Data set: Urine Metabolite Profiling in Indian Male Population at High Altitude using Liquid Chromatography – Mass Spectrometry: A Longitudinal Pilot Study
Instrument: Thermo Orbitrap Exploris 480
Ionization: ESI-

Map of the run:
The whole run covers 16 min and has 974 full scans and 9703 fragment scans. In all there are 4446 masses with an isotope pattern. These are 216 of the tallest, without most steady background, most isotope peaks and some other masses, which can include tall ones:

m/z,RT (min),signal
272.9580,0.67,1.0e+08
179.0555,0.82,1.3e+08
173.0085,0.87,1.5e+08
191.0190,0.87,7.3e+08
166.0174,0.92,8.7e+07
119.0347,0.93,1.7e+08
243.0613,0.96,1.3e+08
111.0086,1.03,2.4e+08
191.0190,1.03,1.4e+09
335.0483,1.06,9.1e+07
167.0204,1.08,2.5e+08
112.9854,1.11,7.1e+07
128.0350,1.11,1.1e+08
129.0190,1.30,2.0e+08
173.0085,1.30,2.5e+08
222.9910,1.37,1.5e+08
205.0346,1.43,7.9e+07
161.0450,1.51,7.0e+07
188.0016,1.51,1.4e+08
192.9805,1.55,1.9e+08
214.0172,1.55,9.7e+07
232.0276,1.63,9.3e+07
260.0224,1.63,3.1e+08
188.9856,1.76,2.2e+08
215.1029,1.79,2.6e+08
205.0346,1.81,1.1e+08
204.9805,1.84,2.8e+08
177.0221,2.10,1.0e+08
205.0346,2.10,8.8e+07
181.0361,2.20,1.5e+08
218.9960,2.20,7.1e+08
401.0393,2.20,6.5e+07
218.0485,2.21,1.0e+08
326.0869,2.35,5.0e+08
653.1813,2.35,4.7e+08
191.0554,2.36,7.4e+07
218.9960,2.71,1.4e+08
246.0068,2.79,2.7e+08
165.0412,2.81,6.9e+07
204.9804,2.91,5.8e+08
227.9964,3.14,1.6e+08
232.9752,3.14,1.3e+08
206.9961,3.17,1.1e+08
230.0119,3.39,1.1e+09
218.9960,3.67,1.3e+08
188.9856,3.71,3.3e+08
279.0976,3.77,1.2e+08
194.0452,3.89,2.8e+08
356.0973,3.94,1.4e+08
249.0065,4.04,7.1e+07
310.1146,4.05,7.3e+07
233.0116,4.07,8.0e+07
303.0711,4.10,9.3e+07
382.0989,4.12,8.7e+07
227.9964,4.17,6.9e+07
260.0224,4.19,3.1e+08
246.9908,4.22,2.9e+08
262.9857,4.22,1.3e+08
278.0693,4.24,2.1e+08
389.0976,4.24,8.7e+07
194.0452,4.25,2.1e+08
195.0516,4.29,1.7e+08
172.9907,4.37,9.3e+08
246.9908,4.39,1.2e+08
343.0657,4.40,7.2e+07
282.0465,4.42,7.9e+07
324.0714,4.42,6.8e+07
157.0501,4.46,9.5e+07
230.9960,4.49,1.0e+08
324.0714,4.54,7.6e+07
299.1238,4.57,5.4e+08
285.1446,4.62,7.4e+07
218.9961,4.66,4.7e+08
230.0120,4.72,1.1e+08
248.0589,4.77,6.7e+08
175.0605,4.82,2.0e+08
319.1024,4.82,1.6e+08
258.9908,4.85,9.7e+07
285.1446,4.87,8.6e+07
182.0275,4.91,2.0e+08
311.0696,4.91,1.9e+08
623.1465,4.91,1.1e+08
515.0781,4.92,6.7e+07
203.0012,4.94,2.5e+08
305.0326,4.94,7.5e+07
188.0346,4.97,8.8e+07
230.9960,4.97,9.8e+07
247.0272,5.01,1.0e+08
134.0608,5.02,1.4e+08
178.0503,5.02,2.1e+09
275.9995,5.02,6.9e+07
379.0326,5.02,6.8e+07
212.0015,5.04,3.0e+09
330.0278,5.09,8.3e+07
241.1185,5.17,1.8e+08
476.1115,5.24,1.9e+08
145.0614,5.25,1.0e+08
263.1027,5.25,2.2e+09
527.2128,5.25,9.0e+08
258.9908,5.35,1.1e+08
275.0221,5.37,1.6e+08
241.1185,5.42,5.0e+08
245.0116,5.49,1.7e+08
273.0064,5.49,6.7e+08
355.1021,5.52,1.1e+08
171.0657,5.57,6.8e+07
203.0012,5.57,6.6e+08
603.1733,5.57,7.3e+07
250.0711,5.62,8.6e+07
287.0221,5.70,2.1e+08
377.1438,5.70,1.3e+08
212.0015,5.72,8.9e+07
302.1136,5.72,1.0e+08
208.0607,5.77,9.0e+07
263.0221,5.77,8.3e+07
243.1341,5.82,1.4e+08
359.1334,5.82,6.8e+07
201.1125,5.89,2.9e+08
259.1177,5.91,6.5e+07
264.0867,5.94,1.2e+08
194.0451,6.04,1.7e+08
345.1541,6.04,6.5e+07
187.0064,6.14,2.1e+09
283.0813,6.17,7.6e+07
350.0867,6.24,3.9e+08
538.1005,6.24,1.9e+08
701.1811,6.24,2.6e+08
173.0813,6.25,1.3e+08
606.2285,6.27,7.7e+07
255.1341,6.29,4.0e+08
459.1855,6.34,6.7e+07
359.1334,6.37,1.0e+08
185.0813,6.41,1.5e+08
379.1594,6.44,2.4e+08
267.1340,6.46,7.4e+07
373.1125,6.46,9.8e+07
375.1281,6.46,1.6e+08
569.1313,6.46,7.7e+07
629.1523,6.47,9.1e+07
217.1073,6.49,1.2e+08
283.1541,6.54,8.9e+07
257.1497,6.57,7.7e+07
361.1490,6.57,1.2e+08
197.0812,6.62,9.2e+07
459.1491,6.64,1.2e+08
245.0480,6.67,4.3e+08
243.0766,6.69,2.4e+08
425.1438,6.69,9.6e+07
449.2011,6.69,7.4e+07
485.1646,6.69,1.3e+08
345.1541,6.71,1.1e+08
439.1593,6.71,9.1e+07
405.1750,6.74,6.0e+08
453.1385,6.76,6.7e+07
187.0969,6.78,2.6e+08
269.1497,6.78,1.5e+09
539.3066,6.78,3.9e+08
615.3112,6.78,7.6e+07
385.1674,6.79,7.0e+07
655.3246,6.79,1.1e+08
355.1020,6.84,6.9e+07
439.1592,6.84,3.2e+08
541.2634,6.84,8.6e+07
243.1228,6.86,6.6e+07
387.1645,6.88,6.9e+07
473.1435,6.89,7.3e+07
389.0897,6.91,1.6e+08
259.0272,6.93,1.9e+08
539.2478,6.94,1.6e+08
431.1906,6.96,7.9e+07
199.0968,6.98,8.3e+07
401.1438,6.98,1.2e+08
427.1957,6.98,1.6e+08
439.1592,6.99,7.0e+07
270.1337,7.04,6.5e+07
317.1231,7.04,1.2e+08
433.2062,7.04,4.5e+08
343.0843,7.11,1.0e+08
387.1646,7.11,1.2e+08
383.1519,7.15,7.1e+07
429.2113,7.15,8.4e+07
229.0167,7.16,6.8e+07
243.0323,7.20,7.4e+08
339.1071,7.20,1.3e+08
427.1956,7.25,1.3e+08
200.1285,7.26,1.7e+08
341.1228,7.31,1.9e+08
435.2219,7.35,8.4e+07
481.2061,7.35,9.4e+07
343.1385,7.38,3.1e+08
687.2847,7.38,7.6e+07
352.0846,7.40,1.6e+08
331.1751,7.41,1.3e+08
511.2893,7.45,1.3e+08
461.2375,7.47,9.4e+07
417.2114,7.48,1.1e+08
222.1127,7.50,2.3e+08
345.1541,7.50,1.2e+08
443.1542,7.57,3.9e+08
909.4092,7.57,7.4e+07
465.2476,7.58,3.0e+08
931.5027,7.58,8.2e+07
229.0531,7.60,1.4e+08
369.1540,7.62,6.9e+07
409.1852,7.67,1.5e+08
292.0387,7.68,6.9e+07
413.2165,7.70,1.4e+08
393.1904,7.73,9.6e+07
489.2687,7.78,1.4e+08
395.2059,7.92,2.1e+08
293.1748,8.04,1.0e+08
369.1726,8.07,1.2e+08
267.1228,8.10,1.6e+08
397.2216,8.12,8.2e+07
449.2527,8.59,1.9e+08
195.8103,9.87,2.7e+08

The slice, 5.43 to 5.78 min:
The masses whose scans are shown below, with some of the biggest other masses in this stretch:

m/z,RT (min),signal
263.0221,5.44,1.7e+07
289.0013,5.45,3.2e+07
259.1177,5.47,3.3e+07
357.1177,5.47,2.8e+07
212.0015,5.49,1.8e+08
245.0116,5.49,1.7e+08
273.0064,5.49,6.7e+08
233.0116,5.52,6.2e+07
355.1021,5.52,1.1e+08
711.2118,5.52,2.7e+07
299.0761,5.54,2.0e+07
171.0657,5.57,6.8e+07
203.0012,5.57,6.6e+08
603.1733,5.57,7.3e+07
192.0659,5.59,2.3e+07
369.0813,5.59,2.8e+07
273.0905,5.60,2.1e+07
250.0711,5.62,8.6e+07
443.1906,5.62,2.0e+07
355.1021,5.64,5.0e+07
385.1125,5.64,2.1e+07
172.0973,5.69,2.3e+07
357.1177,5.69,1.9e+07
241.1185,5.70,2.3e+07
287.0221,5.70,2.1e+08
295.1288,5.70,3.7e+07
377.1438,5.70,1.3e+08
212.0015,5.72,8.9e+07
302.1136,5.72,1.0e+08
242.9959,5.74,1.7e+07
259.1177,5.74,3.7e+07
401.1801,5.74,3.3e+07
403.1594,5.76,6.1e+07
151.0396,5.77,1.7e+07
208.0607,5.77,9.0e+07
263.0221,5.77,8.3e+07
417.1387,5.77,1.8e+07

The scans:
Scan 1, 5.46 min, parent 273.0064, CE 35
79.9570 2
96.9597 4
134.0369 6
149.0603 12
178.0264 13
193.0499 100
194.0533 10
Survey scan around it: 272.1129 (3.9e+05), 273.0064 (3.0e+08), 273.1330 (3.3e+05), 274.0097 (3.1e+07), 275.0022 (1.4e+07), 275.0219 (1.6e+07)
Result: Peaks explained: 193.0499 C10H9O4-, 149.0603 C9H9O2-. C10H9O7S-; most likely C10H10O7S as [M-H]-. No structure assigned. Estimated probability 1.00. Class: Cinnamic acids and derivatives.
Structure candidates for C10H10O7S [M-H]-, most likely first: ferulic acid 4-sulfate, COc1cc(C=CC(=O)O)ccc1OS(=O)(=O)O: 0.48; Isoferulic acid 3-sulfate, COc1ccc(C=CC(=O)O)cc1OS(=O)(=O)O: 0.09; something else: 0.43

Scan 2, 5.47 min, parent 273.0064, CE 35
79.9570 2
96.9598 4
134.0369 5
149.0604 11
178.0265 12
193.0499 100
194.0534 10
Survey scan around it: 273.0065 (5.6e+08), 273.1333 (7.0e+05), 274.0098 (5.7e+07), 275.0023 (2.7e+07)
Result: Fragment formulas: 193.0499 C10H9O4-, 149.0604 C9H9O2-, 96.9598 HO4S-. C10H9O7S-; most likely C10H10O7S as [M-H]-. No structure assigned. Estimated probability 1.00. Class: Cinnamic acids and derivatives.
Structure candidates for C10H10O7S [M-H]-, most likely first: ferulic acid 4-sulfate, COc1cc(C=CC(=O)O)ccc1OS(=O)(=O)O: 0.48; Isoferulic acid 3-sulfate, COc1ccc(C=CC(=O)O)cc1OS(=O)(=O)O: 0.09; something else: 0.43

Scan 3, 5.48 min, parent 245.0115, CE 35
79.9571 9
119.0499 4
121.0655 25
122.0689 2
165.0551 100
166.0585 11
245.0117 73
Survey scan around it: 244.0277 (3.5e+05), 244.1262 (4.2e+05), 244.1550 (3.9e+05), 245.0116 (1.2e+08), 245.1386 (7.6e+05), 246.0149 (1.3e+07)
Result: Peaks explained: 165.0551 C9H9O3-, 121.0655 C8H9O-. C9H9O6S-; most likely C9H10O6S as [M-H]-. No structure assigned. Estimated probability 0.99.
Structure candidates for C9H10O6S [M-H]-, most likely first: 2-[4-(sulfooxy)phenyl]propanoic acid, CC(C(=O)O)c1ccc(OS(=O)(=O)O)cc1: 0.13; 3-[4-(sulfooxy)phenyl]propanoic acid, O=C(O)CCc1ccc(OS(=O)(=O)O)cc1: 0.12; 3-(3-Hydroxyphenyl)propionic acid sulfate, O=C(O)CCc1cccc(OS(=O)(=O)O)c1: 0.11; something else: 0.64

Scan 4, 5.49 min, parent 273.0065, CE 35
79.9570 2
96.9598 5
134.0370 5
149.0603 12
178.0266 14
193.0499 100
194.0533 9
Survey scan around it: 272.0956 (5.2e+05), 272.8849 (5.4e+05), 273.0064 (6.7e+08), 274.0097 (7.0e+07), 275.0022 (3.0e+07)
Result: C10H9O7S-; most likely C10H10O7S as [M-H]-. No structure assigned. Estimated probability 1.00. Class: Cinnamic acids and derivatives.
Structure candidates for C10H10O7S [M-H]-, most likely first: ferulic acid 4-sulfate, COc1cc(C=CC(=O)O)ccc1OS(=O)(=O)O: 0.48; Isoferulic acid 3-sulfate, COc1ccc(C=CC(=O)O)cc1OS(=O)(=O)O: 0.09; something else: 0.43

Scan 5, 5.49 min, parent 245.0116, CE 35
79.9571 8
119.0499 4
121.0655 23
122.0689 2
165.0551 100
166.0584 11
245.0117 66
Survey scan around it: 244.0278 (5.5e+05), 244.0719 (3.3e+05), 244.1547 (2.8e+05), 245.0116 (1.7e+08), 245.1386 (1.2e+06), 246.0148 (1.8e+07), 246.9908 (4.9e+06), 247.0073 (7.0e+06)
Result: C9H9O6S-; most likely C9H10O6S as [M-H]-. No structure assigned. Estimated probability 0.99.
Structure candidates for C9H10O6S [M-H]-, most likely first: 2-[4-(sulfooxy)phenyl]propanoic acid, CC(C(=O)O)c1ccc(OS(=O)(=O)O)cc1: 0.13; 3-[4-(sulfooxy)phenyl]propanoic acid, O=C(O)CCc1ccc(OS(=O)(=O)O)cc1: 0.12; 3-(3-Hydroxyphenyl)propionic acid sulfate, O=C(O)CCc1cccc(OS(=O)(=O)O)c1: 0.11; something else: 0.64

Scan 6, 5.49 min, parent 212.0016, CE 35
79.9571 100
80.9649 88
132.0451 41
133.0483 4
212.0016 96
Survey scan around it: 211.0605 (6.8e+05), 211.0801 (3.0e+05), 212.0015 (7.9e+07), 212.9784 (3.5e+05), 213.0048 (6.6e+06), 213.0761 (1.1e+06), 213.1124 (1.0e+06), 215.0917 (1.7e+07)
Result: Putatively Indoxyl sulfate (C8H7NO4S, [M-H]-): O=S(=O)(O)Oc1c[nH]c2ccccc12. Belongs to Organic sulfuric acids and derivatives.

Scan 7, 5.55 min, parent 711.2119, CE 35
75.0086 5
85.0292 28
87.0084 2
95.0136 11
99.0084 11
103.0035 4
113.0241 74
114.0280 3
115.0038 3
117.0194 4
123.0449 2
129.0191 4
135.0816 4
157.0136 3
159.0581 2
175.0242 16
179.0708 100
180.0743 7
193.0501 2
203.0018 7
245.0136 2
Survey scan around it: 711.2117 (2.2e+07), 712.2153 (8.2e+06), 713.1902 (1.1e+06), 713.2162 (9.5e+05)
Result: Ion formula C32H39O18-; adduct and structure open. Estimated probability 0.99.

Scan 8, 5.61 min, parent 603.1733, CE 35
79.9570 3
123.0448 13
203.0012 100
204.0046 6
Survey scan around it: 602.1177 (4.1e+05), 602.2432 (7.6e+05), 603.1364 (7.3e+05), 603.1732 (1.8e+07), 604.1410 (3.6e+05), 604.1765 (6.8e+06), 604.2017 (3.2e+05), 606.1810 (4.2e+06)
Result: Low-mass fragments fit 123.0448 C7H7O2-. Candidate ion formulas, none certain: C36H28FN2O4S-, score 0.43. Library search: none.

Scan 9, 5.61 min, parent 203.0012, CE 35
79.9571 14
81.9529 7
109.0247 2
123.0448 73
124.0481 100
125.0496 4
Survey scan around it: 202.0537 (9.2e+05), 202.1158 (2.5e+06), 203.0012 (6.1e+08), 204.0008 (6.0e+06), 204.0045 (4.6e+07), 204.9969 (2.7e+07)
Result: Neutral losses: SO3 to 123.0448. C7H7O5S-; most likely C7H8O5S as [M-H]-. No structure assigned. Some main peaks are unassigned, so the spectrum may be mixed.

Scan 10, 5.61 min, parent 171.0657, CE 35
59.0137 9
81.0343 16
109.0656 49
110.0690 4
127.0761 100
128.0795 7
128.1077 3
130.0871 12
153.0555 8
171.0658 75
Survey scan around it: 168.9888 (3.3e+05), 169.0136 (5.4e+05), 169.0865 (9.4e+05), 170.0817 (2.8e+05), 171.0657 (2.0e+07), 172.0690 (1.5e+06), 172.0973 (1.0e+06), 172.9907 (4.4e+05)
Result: Neutral losses: CO2 to 127.0761. C8H11O4-; most likely C8H12O4 as [M-H]-. No structure assigned. A better scan would help confirm this. Estimated probability 0.92.

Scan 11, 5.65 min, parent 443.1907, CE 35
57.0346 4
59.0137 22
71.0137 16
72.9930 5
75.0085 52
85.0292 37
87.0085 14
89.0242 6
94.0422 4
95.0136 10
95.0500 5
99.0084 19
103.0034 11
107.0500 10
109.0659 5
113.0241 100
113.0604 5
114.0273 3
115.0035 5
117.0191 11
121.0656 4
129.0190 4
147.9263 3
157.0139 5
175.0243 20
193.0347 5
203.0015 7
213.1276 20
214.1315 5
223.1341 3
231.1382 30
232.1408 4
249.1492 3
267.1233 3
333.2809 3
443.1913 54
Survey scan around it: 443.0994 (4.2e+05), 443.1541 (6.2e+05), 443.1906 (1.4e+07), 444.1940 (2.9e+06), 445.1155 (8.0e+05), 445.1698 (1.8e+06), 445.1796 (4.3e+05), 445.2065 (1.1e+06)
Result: C21H31O10-; most likely C21H32O10 as [M-H]-. No structure assigned. Estimated probability 0.99.

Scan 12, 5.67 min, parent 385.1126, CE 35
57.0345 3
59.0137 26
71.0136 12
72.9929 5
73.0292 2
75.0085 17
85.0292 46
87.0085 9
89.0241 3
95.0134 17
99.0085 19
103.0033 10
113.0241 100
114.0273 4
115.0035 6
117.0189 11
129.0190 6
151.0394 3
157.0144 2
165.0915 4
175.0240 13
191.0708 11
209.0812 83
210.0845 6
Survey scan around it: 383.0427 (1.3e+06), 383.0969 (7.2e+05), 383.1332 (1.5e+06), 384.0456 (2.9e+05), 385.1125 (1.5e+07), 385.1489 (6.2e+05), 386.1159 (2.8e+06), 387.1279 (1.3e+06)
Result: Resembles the [M-H]- spectrum of alpha-CEHC glucuronide (Cc1c(C)c2c(c(C)c1OC1OC(C(=O)O)C(O)C(O)C1O)CCC(C)(CCC(=O)O)O2, m/z 453.1766); the precursor differs by -C5H8. That gives C17H22O10 ([M-H]-). The scaffold is a hypothesis.

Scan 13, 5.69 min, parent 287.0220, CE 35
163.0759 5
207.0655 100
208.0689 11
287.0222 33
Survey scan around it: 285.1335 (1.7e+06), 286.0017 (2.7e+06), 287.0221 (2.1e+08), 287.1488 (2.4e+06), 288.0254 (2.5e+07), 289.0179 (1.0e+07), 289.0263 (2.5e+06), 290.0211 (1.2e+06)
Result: C11H11O7S-; most likely C11H12O7S as [M-H]-. No structure assigned. Estimated probability 1.00.
Structure candidates for C11H12O7S [M-H]-, most likely first: O=C1CCC(Cc2ccc(OS(=O)(=O)O)c(O)c2)O1: 0.19; O=C1CCC(Cc2ccc(O)c(OS(=O)(=O)O)c2)O1: 0.12; something else: 0.69

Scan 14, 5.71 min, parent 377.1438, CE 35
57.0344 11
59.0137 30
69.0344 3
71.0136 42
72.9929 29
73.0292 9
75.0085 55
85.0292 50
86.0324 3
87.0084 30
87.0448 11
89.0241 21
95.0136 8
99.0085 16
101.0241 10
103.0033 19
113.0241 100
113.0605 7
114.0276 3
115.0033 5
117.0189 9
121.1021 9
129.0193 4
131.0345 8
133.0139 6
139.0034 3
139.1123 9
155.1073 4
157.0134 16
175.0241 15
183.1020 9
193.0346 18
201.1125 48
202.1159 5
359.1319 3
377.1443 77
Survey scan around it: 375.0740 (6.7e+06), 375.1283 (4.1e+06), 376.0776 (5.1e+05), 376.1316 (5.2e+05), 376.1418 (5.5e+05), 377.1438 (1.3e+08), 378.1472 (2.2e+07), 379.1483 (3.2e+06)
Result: C16H25O10-; most likely C16H26O10 as [M-H]-. No structure assigned. Estimated probability 0.98.

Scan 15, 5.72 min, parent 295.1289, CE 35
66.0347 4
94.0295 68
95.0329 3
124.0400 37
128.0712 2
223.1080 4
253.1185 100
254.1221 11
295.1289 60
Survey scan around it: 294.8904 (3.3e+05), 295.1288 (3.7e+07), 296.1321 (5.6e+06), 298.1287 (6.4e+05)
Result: C14H19N2O5-; most likely C14H20N2O5 as [M-H]-. No structure assigned. Estimated probability 0.99.
Structure candidates for C14H20N2O5 [M-H]-, most likely first: CC(=O)NC(CCCCn1c(C=O)ccc1CO)C(=O)O (in silico): 0.19; something else: 0.81

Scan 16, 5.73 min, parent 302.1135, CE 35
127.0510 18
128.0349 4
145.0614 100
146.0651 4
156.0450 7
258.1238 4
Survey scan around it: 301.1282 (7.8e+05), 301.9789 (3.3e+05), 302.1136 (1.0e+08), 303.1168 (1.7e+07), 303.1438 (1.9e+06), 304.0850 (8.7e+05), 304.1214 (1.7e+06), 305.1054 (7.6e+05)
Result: Peaks explained: 258.1238 C14H16N3O2-, 156.0450 C10H6NO-, 145.0614 C5H9N2O3-, 127.0510 C5H7N2O2-. [M-H]- of C15H17N3O4; best candidate, uncertain: NC(=O)CCC(NC(=O)Cc1cc2ccccc2[nH]1)C(=O)O. Estimated probability 0.52. Class: Carboxylic acids and derivatives.
Structure candidates for C15H17N3O4 [M-H]-, most likely first: NC(=O)CCC(NC(=O)Cc1cc2ccccc2[nH]1)C(=O)O: 0.52; indol-3-ylacetylglutamine, NC(=O)CCC(NC(=O)Cc1c[nH]c2ccccc12)C(=O)O: 0.14; something else: 0.34

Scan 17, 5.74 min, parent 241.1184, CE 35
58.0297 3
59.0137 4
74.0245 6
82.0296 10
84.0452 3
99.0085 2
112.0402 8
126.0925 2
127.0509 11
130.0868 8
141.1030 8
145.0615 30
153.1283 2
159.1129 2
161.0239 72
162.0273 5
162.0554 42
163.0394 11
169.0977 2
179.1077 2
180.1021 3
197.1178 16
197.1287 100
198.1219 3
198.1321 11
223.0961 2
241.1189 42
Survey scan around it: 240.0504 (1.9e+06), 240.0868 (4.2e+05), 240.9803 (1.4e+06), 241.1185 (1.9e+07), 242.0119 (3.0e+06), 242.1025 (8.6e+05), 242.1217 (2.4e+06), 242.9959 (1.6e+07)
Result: Neutral losses: CO2 to 197.1287. Fragments: 197.1287 C10H17N2O2-, 162.0554 C9H8NO2-, 145.0615 C5H9N2O3-, 127.0509 C5H7N2O2-. C11H17N2O4-; most likely C11H18N2O4 as [M-H]-. No structure assigned. Estimated probability 0.87.

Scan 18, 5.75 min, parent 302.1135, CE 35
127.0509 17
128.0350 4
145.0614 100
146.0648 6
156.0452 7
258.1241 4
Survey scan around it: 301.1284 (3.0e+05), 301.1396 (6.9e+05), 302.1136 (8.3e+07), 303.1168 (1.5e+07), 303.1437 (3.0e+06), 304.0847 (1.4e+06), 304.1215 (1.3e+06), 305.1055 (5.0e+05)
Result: [M-H]- of C15H17N3O4; best candidate, uncertain: NC(=O)CCC(NC(=O)Cc1cc2ccccc2[nH]1)C(=O)O. Estimated probability 0.52.
Structure candidates for C15H17N3O4 [M-H]-, most likely first: NC(=O)CCC(NC(=O)Cc1cc2ccccc2[nH]1)C(=O)O: 0.52; indol-3-ylacetylglutamine, NC(=O)CCC(NC(=O)Cc1c[nH]c2ccccc12)C(=O)O: 0.14; something else: 0.34

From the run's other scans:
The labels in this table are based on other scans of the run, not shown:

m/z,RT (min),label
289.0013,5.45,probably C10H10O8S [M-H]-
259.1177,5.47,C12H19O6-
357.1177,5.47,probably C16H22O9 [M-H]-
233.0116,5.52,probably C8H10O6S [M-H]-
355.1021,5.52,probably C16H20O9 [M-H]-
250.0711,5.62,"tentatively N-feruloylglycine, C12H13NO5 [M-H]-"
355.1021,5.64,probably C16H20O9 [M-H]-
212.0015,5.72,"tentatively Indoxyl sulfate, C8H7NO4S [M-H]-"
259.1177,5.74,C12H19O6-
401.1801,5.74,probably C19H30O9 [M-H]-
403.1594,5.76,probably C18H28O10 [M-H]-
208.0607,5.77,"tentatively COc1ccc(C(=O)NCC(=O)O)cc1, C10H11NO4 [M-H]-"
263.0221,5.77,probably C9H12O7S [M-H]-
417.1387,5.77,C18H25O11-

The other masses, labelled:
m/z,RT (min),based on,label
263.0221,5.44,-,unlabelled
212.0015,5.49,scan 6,"putatively Indoxyl sulfate, C8H7NO4S [M-H]-"
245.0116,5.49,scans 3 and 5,probably C9H10O6S [M-H]-
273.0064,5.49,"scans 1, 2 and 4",probably C10H10O7S [M-H]-
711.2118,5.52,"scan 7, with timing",probably [2M-H]- of the molecule that gives 355.1021 (C16H20O9)
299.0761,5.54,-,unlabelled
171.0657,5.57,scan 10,probably C8H12O4 [M-H]-
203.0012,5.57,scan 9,probably C7H8O5S [M-H]- (the spectrum may be mixed)
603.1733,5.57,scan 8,unlabelled
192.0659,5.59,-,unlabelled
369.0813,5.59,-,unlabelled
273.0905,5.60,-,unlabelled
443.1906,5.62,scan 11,probably C21H32O10 [M-H]-
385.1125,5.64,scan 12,probably C17H22O10 [M-H]-
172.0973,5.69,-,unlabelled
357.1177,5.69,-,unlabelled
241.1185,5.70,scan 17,probably C11H18N2O4 [M-H]-
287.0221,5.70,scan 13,probably C11H12O7S [M-H]-
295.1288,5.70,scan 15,probably C14H20N2O5 [M-H]-
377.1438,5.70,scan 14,probably C16H26O10 [M-H]-
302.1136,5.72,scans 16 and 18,"tentatively NC(=O)CCC(NC(=O)Cc1cc2ccccc2[nH]1)C(=O)O, C15H17N3O4 [M-H]-"
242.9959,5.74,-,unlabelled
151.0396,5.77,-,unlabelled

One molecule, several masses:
- At 5.52 min, 2 masses probably come from one molecule, C16H20O9: 355.1021 [M-H]- and 711.2118 [2M-H]-.